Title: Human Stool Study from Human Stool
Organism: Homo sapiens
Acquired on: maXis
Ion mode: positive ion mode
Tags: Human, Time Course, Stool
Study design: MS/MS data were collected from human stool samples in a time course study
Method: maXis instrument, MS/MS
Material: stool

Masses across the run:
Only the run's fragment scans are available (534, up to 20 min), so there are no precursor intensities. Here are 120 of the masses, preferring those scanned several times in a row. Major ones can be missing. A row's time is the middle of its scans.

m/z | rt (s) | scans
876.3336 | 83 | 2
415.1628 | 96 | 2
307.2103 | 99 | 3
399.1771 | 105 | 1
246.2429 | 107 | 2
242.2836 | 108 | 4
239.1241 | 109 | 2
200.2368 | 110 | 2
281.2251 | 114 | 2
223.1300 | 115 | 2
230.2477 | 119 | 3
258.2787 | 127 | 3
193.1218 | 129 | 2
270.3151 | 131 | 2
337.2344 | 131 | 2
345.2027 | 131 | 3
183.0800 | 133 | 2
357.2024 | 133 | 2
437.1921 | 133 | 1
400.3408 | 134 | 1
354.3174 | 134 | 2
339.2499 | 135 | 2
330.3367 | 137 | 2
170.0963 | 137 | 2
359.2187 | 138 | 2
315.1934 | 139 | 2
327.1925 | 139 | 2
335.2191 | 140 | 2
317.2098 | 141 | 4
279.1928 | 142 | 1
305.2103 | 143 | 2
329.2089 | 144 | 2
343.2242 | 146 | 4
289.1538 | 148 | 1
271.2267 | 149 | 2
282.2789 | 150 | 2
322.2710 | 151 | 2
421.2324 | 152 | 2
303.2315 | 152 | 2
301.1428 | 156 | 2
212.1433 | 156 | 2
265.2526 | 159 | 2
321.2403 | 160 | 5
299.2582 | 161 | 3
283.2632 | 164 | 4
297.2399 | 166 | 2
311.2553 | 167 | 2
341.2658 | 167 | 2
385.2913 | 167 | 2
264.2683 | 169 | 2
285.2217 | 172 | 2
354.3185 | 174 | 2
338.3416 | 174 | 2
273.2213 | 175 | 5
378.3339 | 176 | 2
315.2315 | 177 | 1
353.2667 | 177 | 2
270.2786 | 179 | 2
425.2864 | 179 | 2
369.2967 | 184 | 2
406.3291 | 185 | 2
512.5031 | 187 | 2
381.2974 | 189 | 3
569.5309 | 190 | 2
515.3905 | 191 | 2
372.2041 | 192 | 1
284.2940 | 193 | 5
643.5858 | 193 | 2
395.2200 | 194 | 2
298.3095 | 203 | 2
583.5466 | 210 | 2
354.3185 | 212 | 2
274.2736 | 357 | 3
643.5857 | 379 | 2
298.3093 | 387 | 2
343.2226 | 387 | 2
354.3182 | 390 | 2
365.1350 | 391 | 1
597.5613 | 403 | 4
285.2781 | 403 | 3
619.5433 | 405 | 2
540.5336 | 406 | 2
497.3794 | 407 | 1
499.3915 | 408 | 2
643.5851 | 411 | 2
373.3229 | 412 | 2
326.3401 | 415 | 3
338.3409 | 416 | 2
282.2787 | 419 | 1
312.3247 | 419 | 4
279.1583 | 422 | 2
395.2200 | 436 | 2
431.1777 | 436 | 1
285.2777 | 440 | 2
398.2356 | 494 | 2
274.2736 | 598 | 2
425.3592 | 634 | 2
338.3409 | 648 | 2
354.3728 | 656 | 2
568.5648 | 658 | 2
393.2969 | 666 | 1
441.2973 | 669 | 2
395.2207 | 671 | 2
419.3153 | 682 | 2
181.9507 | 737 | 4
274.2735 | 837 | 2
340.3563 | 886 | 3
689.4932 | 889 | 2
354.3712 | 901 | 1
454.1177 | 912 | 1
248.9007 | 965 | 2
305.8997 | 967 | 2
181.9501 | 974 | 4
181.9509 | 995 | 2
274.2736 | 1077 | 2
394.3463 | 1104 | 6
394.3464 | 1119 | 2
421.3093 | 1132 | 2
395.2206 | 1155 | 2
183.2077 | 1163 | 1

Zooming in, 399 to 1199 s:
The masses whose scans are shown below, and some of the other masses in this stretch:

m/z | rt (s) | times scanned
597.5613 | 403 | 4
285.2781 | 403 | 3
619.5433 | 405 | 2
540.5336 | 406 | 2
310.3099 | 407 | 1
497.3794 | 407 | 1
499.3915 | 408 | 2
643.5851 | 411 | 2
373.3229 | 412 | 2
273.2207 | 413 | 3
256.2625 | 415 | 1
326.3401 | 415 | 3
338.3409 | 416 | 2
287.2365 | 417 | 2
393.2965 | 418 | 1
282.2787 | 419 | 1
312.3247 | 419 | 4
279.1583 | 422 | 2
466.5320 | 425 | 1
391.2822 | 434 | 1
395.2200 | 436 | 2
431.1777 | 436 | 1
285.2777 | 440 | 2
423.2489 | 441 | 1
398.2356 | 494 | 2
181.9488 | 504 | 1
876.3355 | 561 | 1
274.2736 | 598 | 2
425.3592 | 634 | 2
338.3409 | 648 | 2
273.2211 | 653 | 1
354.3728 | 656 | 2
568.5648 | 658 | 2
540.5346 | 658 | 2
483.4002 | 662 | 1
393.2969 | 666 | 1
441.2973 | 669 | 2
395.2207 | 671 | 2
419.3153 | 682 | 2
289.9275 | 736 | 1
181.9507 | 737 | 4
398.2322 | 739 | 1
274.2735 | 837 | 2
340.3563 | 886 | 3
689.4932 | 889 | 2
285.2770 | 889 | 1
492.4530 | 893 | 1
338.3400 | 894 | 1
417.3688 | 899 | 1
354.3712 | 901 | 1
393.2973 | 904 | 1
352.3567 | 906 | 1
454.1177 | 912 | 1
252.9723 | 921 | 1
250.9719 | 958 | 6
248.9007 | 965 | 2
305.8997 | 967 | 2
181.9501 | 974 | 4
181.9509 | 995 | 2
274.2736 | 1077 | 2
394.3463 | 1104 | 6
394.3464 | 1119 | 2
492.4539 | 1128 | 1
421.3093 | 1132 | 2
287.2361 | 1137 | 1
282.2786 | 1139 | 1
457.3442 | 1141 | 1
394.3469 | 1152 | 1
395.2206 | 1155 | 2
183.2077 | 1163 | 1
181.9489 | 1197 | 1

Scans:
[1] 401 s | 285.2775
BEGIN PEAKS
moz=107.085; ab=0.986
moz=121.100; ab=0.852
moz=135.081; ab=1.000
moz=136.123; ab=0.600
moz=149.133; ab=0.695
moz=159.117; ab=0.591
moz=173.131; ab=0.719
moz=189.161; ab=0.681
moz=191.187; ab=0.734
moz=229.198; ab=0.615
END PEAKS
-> Best ion formula, uncertain: C18H37O2+. This scan alone may not settle the call. Some main peaks are unassigned, so the spectrum may be mixed.

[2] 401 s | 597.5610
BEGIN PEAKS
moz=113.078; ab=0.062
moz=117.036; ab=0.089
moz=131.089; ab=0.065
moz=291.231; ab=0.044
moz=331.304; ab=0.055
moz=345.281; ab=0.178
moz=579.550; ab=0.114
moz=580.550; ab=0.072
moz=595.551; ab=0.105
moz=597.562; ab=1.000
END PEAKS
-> Mass differences fit H2O to 579.550. Candidate ion formulas, none certain: C41H73O2+ 0.73; C38H77O2S+ 0.27. If right, neutral C41H72O2, [M+H]+. Under C41H73O2+: assigned ions: 579.550 C41H71O+, 345.281 C23H37O2+, 291.231 C19H31O2+.

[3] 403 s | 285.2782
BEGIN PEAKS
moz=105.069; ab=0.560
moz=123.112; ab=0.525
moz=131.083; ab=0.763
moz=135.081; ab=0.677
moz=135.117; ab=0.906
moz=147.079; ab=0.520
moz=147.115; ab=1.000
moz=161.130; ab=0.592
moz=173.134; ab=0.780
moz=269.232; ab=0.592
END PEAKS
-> Best ion formula, uncertain: C18H37O2+. This scan alone may not settle the call. Some main peaks are unassigned, so the spectrum may be mixed.

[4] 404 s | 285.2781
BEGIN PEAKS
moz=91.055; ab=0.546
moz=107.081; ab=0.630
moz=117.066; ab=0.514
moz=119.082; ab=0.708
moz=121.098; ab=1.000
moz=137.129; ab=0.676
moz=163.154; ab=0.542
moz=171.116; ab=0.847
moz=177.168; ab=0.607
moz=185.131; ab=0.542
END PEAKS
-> Best ion formula, uncertain: C18H37O2+. This scan alone may not settle the call. Some main peaks are unassigned, so the spectrum may be mixed.

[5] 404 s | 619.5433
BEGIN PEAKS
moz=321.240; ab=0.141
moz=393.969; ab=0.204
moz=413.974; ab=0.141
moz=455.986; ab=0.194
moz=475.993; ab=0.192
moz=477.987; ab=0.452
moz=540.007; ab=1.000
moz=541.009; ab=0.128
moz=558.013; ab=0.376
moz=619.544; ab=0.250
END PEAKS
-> Reads as inorganic or metal-containing ion. Estimated probability 0.80.

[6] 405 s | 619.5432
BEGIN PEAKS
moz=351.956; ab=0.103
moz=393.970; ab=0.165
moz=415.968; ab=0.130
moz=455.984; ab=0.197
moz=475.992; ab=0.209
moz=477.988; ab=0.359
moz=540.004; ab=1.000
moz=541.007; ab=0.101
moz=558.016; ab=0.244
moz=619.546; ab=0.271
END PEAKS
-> Reads as inorganic or metal-containing ion. Estimated probability 0.80.

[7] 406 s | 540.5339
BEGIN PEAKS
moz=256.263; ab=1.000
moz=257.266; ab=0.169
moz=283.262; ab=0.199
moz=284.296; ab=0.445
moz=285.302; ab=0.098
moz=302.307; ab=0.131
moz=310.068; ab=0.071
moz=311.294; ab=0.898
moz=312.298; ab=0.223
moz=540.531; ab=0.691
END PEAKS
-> Best ion formula, uncertain: C34H70NO3+. Estimated probability 0.65.
Peak formulas, by exact mass: m/z 256.263 C16H34NO+; m/z 283.262 C18H35O2+; m/z 284.296 C18H38NO+; m/z 302.307 C18H40NO2+; m/z 311.294 C20H39O2+; m/z 540.531 precursor

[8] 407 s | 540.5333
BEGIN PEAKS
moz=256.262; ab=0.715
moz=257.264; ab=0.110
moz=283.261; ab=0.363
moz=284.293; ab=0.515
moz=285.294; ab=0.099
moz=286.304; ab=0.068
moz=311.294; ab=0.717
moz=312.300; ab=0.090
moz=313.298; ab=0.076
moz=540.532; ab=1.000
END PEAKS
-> The ion is C34H70NO3+. Estimated probability 0.99.
Peak formulas, by exact mass: m/z 256.262 C16H34NO+; m/z 283.261 C18H35O2+; m/z 284.293 C18H38NO+; m/z 311.294 C20H39O2+; m/z 540.532 precursor

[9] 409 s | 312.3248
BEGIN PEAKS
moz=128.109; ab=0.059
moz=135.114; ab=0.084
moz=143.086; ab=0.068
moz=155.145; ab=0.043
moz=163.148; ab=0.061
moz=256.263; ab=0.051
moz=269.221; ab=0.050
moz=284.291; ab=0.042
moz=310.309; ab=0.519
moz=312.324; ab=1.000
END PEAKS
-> Small ions: 155.145 C10H19O+. Candidate ion formulas, none certain: C20H42NO+ 0.47.

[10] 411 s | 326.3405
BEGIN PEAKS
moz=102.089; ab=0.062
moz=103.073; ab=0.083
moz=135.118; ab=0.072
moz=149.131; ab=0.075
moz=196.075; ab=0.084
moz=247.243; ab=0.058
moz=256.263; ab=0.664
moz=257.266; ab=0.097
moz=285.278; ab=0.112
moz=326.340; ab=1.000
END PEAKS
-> Tentatively amylamine-C16:0, CCCCCCCCCCCCCCCC(=O)NCCCCC or a related isomer (C21H43NO, [M+H]+). Estimated probability 0.65.
Peak formulas, by exact mass: m/z 135.118 C10H15+; m/z 149.131 C11H17+; m/z 256.263 C16H34NO+; m/z 326.340 precursor

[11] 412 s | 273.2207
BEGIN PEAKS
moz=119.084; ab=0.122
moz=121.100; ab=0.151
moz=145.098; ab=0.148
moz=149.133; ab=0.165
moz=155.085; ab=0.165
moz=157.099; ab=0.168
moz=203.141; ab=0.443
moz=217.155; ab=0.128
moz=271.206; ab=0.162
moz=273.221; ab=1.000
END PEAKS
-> Best ion formula, uncertain: C19H29O+. Estimated probability 0.87.
Peak formulas, by exact mass: m/z 119.084 C9H11+; m/z 121.100 C9H13+; m/z 149.133 C11H17+; m/z 157.099 C12H13+; m/z 203.141 C14H19O+; m/z 273.221 precursor

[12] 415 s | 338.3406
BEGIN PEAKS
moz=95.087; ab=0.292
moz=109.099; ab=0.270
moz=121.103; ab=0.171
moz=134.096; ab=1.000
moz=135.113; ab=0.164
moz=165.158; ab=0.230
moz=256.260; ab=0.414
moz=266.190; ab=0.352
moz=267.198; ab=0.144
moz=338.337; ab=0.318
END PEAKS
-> Small ions: 95.087 C7H11+.

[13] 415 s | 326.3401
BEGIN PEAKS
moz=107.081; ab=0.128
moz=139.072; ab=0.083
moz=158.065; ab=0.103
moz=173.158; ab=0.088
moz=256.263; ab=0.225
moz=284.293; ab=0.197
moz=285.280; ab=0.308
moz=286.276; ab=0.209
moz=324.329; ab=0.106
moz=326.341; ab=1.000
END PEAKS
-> Best ion formula, uncertain: C21H44NO+. This scan alone may not settle the call.

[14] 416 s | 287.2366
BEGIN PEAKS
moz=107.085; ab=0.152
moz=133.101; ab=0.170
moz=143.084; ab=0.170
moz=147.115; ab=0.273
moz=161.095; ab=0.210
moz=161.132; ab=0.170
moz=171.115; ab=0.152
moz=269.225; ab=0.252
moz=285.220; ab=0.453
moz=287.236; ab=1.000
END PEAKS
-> The ion is C20H31O+. Estimated probability 1.00.
Peak formulas, by exact mass: m/z 107.085 C8H11+; m/z 133.101 C10H13+; m/z 143.084 C11H11+; m/z 147.115 C11H15+; m/z 161.095 C11H13O+; m/z 161.132 C12H17+; m/z 171.115 C13H15+; m/z 269.225 C20H29+; m/z 287.236 precursor

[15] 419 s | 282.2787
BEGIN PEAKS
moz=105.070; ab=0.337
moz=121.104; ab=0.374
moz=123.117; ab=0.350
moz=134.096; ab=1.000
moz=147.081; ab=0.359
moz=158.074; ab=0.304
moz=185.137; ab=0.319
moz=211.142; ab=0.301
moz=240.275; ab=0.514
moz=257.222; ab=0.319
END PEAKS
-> Unknown.

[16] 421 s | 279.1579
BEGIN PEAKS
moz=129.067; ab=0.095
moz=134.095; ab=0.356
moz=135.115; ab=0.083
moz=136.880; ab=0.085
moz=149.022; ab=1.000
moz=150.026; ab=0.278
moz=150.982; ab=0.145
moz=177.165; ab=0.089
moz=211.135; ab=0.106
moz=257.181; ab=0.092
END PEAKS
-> Likely formula C16H22O4 ([M+H]+, ion C16H23O4+). Estimated probability 0.73. Likely class: Benzene and substituted derivatives.
Possible structures for C16H22O4 [M+H]+ (probability): Dibutyl phthalate, CCCCOC(=O)c1ccccc1C(=O)OCCCC (10%); Diisobutyl phthalate, CC(C)COC(=O)c1ccccc1C(=O)OCC(C)C (4%); Octyl hydrogen phthalate, CCCCCCCCOC(=O)c1ccccc1C(=O)O (3%); Butyl isobutyl phthalate, CCCCOC(=O)c1ccccc1C(=O)OCC(C)C (3%); not listed (80%)
Peak formulas, by exact mass: m/z 149.022 C8H5O3+; m/z 177.165 C13H21+; m/z 211.135 C12H19O3+

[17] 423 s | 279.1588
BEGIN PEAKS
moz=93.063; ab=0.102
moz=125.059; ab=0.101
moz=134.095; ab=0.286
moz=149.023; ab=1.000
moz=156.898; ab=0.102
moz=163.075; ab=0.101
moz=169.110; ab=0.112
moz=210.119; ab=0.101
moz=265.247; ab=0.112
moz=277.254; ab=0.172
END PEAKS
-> Likely formula C16H22O4 ([M+H]+, ion C16H23O4+). Estimated probability 0.81. Likely class: Benzene and substituted derivatives.
Possible structures for C16H22O4 [M+H]+ (probability): Dibutyl phthalate, CCCCOC(=O)c1ccccc1C(=O)OCCCC (19%); Octyl hydrogen phthalate, CCCCCCCCOC(=O)c1ccccc1C(=O)O (5%); 2-Methyl butyl propyl phthalate, CCCOC(=O)c1ccccc1C(=O)OCC(C)CC (4%); not listed (72%)
Peak formulas, by exact mass: m/z 125.059 C7H9O2+; m/z 149.023 C8H5O3+; m/z 163.075 C10H11O2+

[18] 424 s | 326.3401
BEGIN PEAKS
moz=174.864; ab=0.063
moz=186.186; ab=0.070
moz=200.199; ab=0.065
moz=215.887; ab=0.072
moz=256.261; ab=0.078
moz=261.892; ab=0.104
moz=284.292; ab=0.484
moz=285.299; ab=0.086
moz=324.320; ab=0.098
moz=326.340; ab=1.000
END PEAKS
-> Mass differences fit C3H6 to 284.292. Candidate ion formulas, none certain: C21H44NO+ 0.26.

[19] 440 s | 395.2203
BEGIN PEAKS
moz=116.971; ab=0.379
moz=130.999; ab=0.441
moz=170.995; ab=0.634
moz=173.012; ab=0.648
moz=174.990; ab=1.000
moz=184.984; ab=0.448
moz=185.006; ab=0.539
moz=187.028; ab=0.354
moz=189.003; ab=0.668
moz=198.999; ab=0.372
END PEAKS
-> Reads as metal adduct ion. This scan alone may not settle the call. Estimated probability 0.59.

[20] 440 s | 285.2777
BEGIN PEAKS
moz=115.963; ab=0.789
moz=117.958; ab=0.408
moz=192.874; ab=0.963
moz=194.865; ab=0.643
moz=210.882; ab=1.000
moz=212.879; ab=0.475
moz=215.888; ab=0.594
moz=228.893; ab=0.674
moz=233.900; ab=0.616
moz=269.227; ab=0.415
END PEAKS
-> Reads as inorganic or metal-containing ion. This scan alone may not settle the call. Estimated probability 0.74.

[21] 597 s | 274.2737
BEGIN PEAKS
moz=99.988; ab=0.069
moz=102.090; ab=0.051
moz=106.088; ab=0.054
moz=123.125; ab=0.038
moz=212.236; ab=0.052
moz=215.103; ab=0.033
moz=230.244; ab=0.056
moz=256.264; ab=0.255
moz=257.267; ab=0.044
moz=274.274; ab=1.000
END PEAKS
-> Best ion formula, uncertain: C16H36NO2+. Estimated probability 0.87.
Possible structures for C16H32O2 [M+NH4]+ (probability): Palmitic acid, CCCCCCCCCCCCCCCC(=O)O (25%); not listed (75%)
Peak formulas, by exact mass: m/z 102.090 C5H12NO+; m/z 106.088 C4H12NO2+; m/z 212.236 C14H30N+; m/z 256.264 C16H34NO+; m/z 274.274 precursor

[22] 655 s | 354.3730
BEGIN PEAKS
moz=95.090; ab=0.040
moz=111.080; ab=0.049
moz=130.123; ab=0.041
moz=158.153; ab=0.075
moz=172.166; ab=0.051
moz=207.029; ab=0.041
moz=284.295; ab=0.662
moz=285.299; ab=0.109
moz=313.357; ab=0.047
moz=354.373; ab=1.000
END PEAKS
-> Likely formula C23H47NO ([M+H]+, ion C23H48NO+). Estimated probability 0.84.
Peak formulas, by exact mass: m/z 111.080 C7H11O+; m/z 130.123 C7H16NO+; m/z 158.153 C9H20NO+; m/z 284.295 C18H38NO+; m/z 354.373 precursor

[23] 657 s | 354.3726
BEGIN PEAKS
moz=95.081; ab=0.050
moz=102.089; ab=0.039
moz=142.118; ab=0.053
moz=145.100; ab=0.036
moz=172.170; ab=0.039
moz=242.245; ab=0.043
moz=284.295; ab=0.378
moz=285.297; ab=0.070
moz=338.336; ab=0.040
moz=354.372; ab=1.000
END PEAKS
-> Likely formula C23H47NO ([M+H]+, ion C23H48NO+). Estimated probability 0.88. Likely class: Fatty Acyls.
Possible structures for C23H47NO [M+H]+ (probability): amylamine-C18:0, CCCCCCCCCCCCCCCCCC(=O)NCCCCC (10%); N-(3-methylbutyl)octadecanamide, CCCCCCCCCCCCCCCCCC(=O)NCCC(C)C (6%); not listed (84%)
Peak formulas, by exact mass: m/z 172.170 C10H22NO+; m/z 242.245 C15H32NO+; m/z 284.295 C18H38NO+; m/z 354.372 precursor

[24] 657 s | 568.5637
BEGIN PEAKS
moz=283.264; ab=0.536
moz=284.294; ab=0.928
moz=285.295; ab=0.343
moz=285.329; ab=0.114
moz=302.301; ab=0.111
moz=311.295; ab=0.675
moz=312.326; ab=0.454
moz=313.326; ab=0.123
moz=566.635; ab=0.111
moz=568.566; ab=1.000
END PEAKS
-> Best ion formula, uncertain: C36H74NO3+. Estimated probability 0.87. Likely class: Fatty Acyls.
Peak formulas, by exact mass: m/z 283.264 C18H35O2+; m/z 284.294 C18H38NO+; m/z 311.295 C20H39O2+; m/z 312.326 C20H42NO+; m/z 568.566 precursor

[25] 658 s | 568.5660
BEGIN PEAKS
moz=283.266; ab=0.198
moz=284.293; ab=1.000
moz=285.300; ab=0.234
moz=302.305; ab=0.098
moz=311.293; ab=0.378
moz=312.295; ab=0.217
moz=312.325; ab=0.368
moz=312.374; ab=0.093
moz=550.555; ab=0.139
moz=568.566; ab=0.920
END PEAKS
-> Tentatively the lipid Cer 36:0;O2 (C36H73NO3, [M+H]+). Estimated probability 0.55.
Peak formulas, by exact mass: m/z 283.266 C18H35O2+; m/z 284.293 C18H38NO+; m/z 302.305 C18H40NO2+; m/z 311.293 C20H39O2+; m/z 312.325 C20H42NO+; m/z 550.555 C36H72NO2+; m/z 568.566 precursor

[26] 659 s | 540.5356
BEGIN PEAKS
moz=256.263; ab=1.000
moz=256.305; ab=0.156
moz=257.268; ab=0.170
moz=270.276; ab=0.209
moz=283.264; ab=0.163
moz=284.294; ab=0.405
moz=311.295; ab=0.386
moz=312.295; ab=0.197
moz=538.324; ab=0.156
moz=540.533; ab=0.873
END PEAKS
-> Best ion formula, uncertain: C34H70NO3+. Some main peaks are unassigned, so the spectrum may be mixed.

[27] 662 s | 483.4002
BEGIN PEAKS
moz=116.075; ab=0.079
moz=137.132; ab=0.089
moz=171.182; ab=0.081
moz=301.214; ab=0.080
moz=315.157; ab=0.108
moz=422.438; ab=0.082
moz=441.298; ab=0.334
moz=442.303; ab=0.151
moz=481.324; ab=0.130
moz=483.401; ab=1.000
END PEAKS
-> Unassigned.

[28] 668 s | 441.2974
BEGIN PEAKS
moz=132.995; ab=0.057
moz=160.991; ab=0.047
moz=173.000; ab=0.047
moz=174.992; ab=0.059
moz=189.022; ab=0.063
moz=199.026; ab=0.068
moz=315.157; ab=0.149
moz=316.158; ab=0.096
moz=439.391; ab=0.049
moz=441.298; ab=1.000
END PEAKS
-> Best ion formula, uncertain: C26H42NaO4+. The call may need more than this one scan.

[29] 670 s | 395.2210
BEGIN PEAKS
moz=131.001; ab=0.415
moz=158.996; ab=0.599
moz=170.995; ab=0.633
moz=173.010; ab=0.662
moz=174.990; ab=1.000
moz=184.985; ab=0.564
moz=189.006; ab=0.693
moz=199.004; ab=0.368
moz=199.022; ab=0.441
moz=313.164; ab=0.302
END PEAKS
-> Reads as metal adduct ion. This scan alone may not settle the call. Estimated probability 0.57.

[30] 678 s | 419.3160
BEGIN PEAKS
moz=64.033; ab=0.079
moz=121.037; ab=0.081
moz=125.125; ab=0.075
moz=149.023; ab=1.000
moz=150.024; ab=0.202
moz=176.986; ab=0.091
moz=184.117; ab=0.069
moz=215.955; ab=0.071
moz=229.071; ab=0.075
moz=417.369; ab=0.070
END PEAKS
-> Best ion formula, uncertain: C26H43O4+. Estimated probability 0.60. Likely class: Benzene and substituted derivatives.
Peak formulas, by exact mass: m/z 149.023 C8H5O3+

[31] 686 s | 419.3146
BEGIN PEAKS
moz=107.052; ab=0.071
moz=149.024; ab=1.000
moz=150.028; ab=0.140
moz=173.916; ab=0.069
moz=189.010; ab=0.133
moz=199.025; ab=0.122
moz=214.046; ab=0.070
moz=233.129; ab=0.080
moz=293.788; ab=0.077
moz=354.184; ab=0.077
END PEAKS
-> Best ion formula, uncertain: C26H43O4+. Estimated probability 0.63.
Peak formulas, by exact mass: m/z 149.024 C8H5O3+

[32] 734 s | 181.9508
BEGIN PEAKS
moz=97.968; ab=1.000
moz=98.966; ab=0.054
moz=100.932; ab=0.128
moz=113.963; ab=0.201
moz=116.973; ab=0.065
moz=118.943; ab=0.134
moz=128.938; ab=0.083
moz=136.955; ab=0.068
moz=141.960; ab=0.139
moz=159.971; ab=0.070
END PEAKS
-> Reads as inorganic or metal-containing ion. Estimated probability 0.80.

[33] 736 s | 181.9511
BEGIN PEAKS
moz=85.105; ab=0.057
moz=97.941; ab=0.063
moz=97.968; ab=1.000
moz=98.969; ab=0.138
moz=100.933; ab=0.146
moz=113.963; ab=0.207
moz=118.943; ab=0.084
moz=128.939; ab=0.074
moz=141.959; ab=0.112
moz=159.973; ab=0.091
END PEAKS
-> Reads as inorganic or metal-containing ion. Estimated probability 0.80.

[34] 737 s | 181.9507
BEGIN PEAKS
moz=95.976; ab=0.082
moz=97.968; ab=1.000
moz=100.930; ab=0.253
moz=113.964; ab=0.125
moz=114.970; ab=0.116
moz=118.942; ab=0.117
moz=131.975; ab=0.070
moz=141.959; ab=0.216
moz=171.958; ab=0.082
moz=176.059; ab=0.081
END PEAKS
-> Reads as inorganic or metal-containing ion. This scan alone may not settle the call. Estimated probability 0.78.

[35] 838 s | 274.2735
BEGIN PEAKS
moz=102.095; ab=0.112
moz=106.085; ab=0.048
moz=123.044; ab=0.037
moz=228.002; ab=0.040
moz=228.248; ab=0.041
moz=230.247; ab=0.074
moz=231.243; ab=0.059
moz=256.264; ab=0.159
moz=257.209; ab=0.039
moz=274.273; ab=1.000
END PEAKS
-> Best ion formula, uncertain: C16H36NO2+.

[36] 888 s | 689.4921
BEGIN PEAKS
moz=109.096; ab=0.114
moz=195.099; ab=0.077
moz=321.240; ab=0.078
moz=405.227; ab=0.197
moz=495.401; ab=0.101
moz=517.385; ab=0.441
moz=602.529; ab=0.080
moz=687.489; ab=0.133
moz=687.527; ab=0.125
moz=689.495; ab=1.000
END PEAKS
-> Candidate ion formulas, none certain: C39H70NaO8+ 0.08.

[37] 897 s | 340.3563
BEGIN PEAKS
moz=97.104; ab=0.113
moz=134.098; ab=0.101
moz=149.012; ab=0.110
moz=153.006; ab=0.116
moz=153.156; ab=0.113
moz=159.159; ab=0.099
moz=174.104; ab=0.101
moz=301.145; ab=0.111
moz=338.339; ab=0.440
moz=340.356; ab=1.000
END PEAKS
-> Candidate ion formulas, none certain: C22H46NO+ 0.26.

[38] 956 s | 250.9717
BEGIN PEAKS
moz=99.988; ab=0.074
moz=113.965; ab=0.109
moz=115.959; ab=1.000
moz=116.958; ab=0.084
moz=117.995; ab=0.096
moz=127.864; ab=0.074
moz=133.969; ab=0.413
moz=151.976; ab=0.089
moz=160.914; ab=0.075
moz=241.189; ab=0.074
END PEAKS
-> Candidate ion formulas, none certain: C7H8ClN2O2S2+ 0.25.

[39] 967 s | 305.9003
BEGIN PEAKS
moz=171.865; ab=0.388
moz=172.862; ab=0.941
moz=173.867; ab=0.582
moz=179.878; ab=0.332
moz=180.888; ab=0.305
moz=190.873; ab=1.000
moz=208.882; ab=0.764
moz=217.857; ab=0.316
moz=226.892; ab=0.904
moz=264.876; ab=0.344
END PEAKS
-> Reads as inorganic or metal-containing ion. This scan alone may not settle the call. Estimated probability 0.74.

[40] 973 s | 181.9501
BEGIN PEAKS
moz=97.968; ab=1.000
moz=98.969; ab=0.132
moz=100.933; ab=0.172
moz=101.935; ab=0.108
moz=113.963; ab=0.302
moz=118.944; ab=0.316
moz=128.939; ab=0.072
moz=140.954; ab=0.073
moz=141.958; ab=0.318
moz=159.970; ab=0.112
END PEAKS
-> Reads as inorganic or metal-containing ion. Estimated probability 0.80.

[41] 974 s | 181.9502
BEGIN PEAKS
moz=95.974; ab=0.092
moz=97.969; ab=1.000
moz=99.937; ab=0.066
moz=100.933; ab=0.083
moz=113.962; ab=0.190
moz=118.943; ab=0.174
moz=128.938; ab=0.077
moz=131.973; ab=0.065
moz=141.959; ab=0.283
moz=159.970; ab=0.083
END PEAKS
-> Reads as inorganic or metal-containing ion. Estimated probability 0.80.

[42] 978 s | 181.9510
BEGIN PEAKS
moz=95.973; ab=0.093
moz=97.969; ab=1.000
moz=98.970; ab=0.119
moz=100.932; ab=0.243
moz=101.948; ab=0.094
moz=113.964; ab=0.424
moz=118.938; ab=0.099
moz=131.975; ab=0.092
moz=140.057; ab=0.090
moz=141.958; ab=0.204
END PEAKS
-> Reads as inorganic or metal-containing ion. Estimated probability 0.80.

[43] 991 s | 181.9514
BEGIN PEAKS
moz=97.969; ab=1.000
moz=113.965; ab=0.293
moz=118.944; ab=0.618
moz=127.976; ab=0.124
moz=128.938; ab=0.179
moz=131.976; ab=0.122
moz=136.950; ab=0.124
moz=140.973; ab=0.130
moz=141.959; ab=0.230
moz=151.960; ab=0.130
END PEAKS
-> Reads as inorganic or metal-containing ion. This scan alone may not settle the call. Estimated probability 0.77.

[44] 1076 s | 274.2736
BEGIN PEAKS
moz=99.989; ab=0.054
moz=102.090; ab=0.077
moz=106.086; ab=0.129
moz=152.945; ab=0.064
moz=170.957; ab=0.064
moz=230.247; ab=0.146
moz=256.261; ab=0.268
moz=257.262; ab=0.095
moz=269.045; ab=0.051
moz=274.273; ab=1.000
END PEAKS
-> Best ion formula, uncertain: C16H36NO2+.

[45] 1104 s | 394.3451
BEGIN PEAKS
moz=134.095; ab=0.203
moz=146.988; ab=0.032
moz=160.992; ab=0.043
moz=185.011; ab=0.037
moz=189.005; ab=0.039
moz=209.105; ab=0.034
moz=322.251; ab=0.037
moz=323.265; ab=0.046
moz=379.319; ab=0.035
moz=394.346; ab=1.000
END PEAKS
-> Best ion formula, uncertain: C28H44N+. The call may need more than this one scan.

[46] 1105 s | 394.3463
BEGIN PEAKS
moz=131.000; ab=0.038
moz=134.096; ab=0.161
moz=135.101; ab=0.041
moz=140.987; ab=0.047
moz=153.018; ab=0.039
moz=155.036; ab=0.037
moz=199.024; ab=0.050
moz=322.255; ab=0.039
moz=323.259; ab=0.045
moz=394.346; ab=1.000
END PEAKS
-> Best ion formula, uncertain: C28H44N+. The call may need more than this one scan.

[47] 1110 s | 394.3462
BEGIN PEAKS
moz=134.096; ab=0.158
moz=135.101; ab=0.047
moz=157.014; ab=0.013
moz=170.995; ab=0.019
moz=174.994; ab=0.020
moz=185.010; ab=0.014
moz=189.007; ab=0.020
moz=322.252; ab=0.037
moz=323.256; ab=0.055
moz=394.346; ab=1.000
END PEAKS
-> Tentatively DODPA, CC(C)(C)CC(C)(C)c1ccc(Nc2ccc(C(C)(C)CC(C)(C)C)cc2)cc1 or a related isomer (C28H43N, [M+H]+). Estimated probability 0.58. Likely class: Benzene and substituted derivatives.
Possible structures for C28H43N [M+H]+ (probability): DODPA, CC(C)(C)CC(C)(C)c1ccc(Nc2ccc(C(C)(C)CC(C)(C)C)cc2)cc1 (41%); not listed (59%)
Peak formulas, by exact mass: m/z 134.096 C9H12N+; m/z 322.252 C23H32N+; m/z 394.346 precursor

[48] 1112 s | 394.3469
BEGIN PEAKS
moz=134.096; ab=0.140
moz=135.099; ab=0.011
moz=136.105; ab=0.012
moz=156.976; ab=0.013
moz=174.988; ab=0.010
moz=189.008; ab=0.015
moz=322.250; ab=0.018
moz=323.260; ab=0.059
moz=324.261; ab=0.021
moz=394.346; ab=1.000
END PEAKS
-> [M+H]+ of C28H43N; best candidate, uncertain: DODPA, CC(C)(C)CC(C)(C)c1ccc(Nc2ccc(C(C)(C)CC(C)(C)C)cc2)cc1. Estimated probability 0.52. Likely class: Benzene and substituted derivatives.
Possible structures for C28H43N [M+H]+ (probability): DODPA, CC(C)(C)CC(C)(C)c1ccc(Nc2ccc(C(C)(C)CC(C)(C)C)cc2)cc1 (52%); not listed (48%)
Peak formulas, by exact mass: m/z 134.096 C9H12N+; m/z 322.250 C23H32N+; m/z 394.346 precursor

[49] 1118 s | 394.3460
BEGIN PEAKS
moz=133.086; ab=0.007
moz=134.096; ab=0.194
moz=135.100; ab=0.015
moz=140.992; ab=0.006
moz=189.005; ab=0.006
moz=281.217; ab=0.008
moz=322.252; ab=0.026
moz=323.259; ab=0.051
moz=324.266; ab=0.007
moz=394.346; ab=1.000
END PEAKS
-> [M+H]+ of C28H43N, probably DODPA, CC(C)(C)CC(C)(C)c1ccc(Nc2ccc(C(C)(C)CC(C)(C)C)cc2)cc1. Estimated probability 0.70. Likely class: Benzene and substituted derivatives.
Possible structures for C28H43N [M+H]+ (probability): DODPA, CC(C)(C)CC(C)(C)c1ccc(Nc2ccc(C(C)(C)CC(C)(C)C)cc2)cc1 (70%); CCCCCC(C)(C)c1ccc(Nc2ccc(C(C)(C)CCCCC)cc2)cc1 (12%); CCC(C)(C)C(C)(C)c1ccc(Nc2ccc(C(C)(C)C(C)(C)CC)cc2)cc1 (4%); not listed (14%)
Peak formulas, by exact mass: m/z 134.096 C9H12N+; m/z 322.252 C23H32N+ (*C(C)(C)c1ccc(Nc2ccc(C(C)(C)CC(C)(C)C)cc2)cc1); m/z 394.346 precursor

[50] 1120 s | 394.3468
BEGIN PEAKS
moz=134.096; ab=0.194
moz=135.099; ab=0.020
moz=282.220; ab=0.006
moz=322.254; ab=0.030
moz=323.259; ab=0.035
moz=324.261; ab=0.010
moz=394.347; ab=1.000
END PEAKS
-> [M+H]+ of C28H43N, probably DODPA, CC(C)(C)CC(C)(C)c1ccc(Nc2ccc(C(C)(C)CC(C)(C)C)cc2)cc1. Estimated probability 0.71.
Possible structures for C28H43N [M+H]+ (probability): DODPA, CC(C)(C)CC(C)(C)c1ccc(Nc2ccc(C(C)(C)CC(C)(C)C)cc2)cc1 (71%); CCCCCC(C)(C)c1ccc(Nc2ccc(C(C)(C)CCCCC)cc2)cc1 (12%); CCC(C)(C)C(C)(C)c1ccc(Nc2ccc(C(C)(C)C(C)(C)CC)cc2)cc1 (4%); not listed (13%)
Peak formulas, by exact mass: m/z 134.096 C9H12N+; m/z 322.254 C23H32N+ (*C(C)(C)c1ccc(Nc2ccc(C(C)(C)CC(C)(C)C)cc2)cc1); m/z 394.347 precursor

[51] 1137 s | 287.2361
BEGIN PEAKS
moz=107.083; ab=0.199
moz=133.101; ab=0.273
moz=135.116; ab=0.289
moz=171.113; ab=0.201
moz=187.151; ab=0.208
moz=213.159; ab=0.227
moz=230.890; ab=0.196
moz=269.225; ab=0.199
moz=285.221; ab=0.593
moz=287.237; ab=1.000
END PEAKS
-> The ion is C20H31O+.

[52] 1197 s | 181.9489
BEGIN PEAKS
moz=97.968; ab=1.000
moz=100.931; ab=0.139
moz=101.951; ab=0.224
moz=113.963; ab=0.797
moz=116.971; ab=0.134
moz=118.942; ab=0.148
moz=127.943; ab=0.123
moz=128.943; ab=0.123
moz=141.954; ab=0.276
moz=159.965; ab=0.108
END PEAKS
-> Reads as inorganic or metal-containing ion. This scan alone may not settle the call. Estimated probability 0.77.

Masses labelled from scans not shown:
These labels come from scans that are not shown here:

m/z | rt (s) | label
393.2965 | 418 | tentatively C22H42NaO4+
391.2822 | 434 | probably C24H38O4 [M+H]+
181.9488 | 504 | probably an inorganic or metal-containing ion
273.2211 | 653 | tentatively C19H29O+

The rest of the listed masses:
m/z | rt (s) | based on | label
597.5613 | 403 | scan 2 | no label
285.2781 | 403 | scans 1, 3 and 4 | tentatively C18H37O2+ (the spectrum may be mixed)
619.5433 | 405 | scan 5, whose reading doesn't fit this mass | no label
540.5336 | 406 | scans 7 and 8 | tentatively C34H70NO3+
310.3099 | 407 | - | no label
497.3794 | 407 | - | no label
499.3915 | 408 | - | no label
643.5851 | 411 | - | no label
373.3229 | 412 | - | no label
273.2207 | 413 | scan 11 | tentatively C19H29O+
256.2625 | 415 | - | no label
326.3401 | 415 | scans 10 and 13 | tentatively amylamine-C16:0 or an isomer, C21H43NO [M+H]+, usually a lab contaminant
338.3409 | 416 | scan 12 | no label
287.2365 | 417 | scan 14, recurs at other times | C20H31O+ (perhaps background, or a peak's tail)
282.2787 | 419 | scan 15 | no label
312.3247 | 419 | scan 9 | no label
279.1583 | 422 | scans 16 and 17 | probably C16H22O4 [M+H]+
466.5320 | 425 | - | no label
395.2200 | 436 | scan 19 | probably a metal adduct ion
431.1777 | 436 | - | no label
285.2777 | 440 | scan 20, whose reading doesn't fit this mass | no label
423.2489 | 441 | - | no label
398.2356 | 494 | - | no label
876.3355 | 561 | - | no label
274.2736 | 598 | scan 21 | tentatively C16H36NO2+
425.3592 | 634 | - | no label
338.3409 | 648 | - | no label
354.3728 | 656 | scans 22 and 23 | probably C23H47NO [M+H]+
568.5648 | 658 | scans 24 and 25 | tentatively Cer 36:0;O2, C36H73NO3 [M+H]+
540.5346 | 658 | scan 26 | tentatively C34H70NO3+ (the spectrum may be mixed)
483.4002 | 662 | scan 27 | no label
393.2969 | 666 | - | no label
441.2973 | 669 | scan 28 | tentatively C26H42NaO4+
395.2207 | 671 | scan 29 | probably a metal adduct ion
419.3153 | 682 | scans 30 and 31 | tentatively C26H43O4+
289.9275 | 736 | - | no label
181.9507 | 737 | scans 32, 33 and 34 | probably an inorganic or metal-containing ion
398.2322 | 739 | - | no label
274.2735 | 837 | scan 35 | tentatively C16H36NO2+
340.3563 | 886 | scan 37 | no label
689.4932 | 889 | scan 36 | no label
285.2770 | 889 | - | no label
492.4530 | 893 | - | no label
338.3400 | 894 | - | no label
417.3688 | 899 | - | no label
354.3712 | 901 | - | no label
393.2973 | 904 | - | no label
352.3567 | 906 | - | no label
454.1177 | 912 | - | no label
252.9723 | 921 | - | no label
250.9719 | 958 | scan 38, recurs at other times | no label (perhaps background, or a peak's tail)
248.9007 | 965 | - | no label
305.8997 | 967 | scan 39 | probably an inorganic or metal-containing ion
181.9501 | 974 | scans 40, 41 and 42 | probably an inorganic or metal-containing ion
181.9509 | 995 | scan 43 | probably an inorganic or metal-containing ion
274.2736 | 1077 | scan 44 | tentatively C16H36NO2+
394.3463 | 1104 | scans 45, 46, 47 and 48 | tentatively DODPA or an isomer, C28H43N [M+H]+, usually a lab contaminant
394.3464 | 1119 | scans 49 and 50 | likely DODPA, C28H43N [M+H]+, usually a lab contaminant
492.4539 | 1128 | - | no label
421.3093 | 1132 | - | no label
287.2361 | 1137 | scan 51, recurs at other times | probably C20H31O+ (perhaps background, or a peak's tail)
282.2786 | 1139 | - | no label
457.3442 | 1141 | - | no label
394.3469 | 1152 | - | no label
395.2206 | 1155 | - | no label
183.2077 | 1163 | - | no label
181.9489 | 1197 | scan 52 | probably an inorganic or metal-containing ion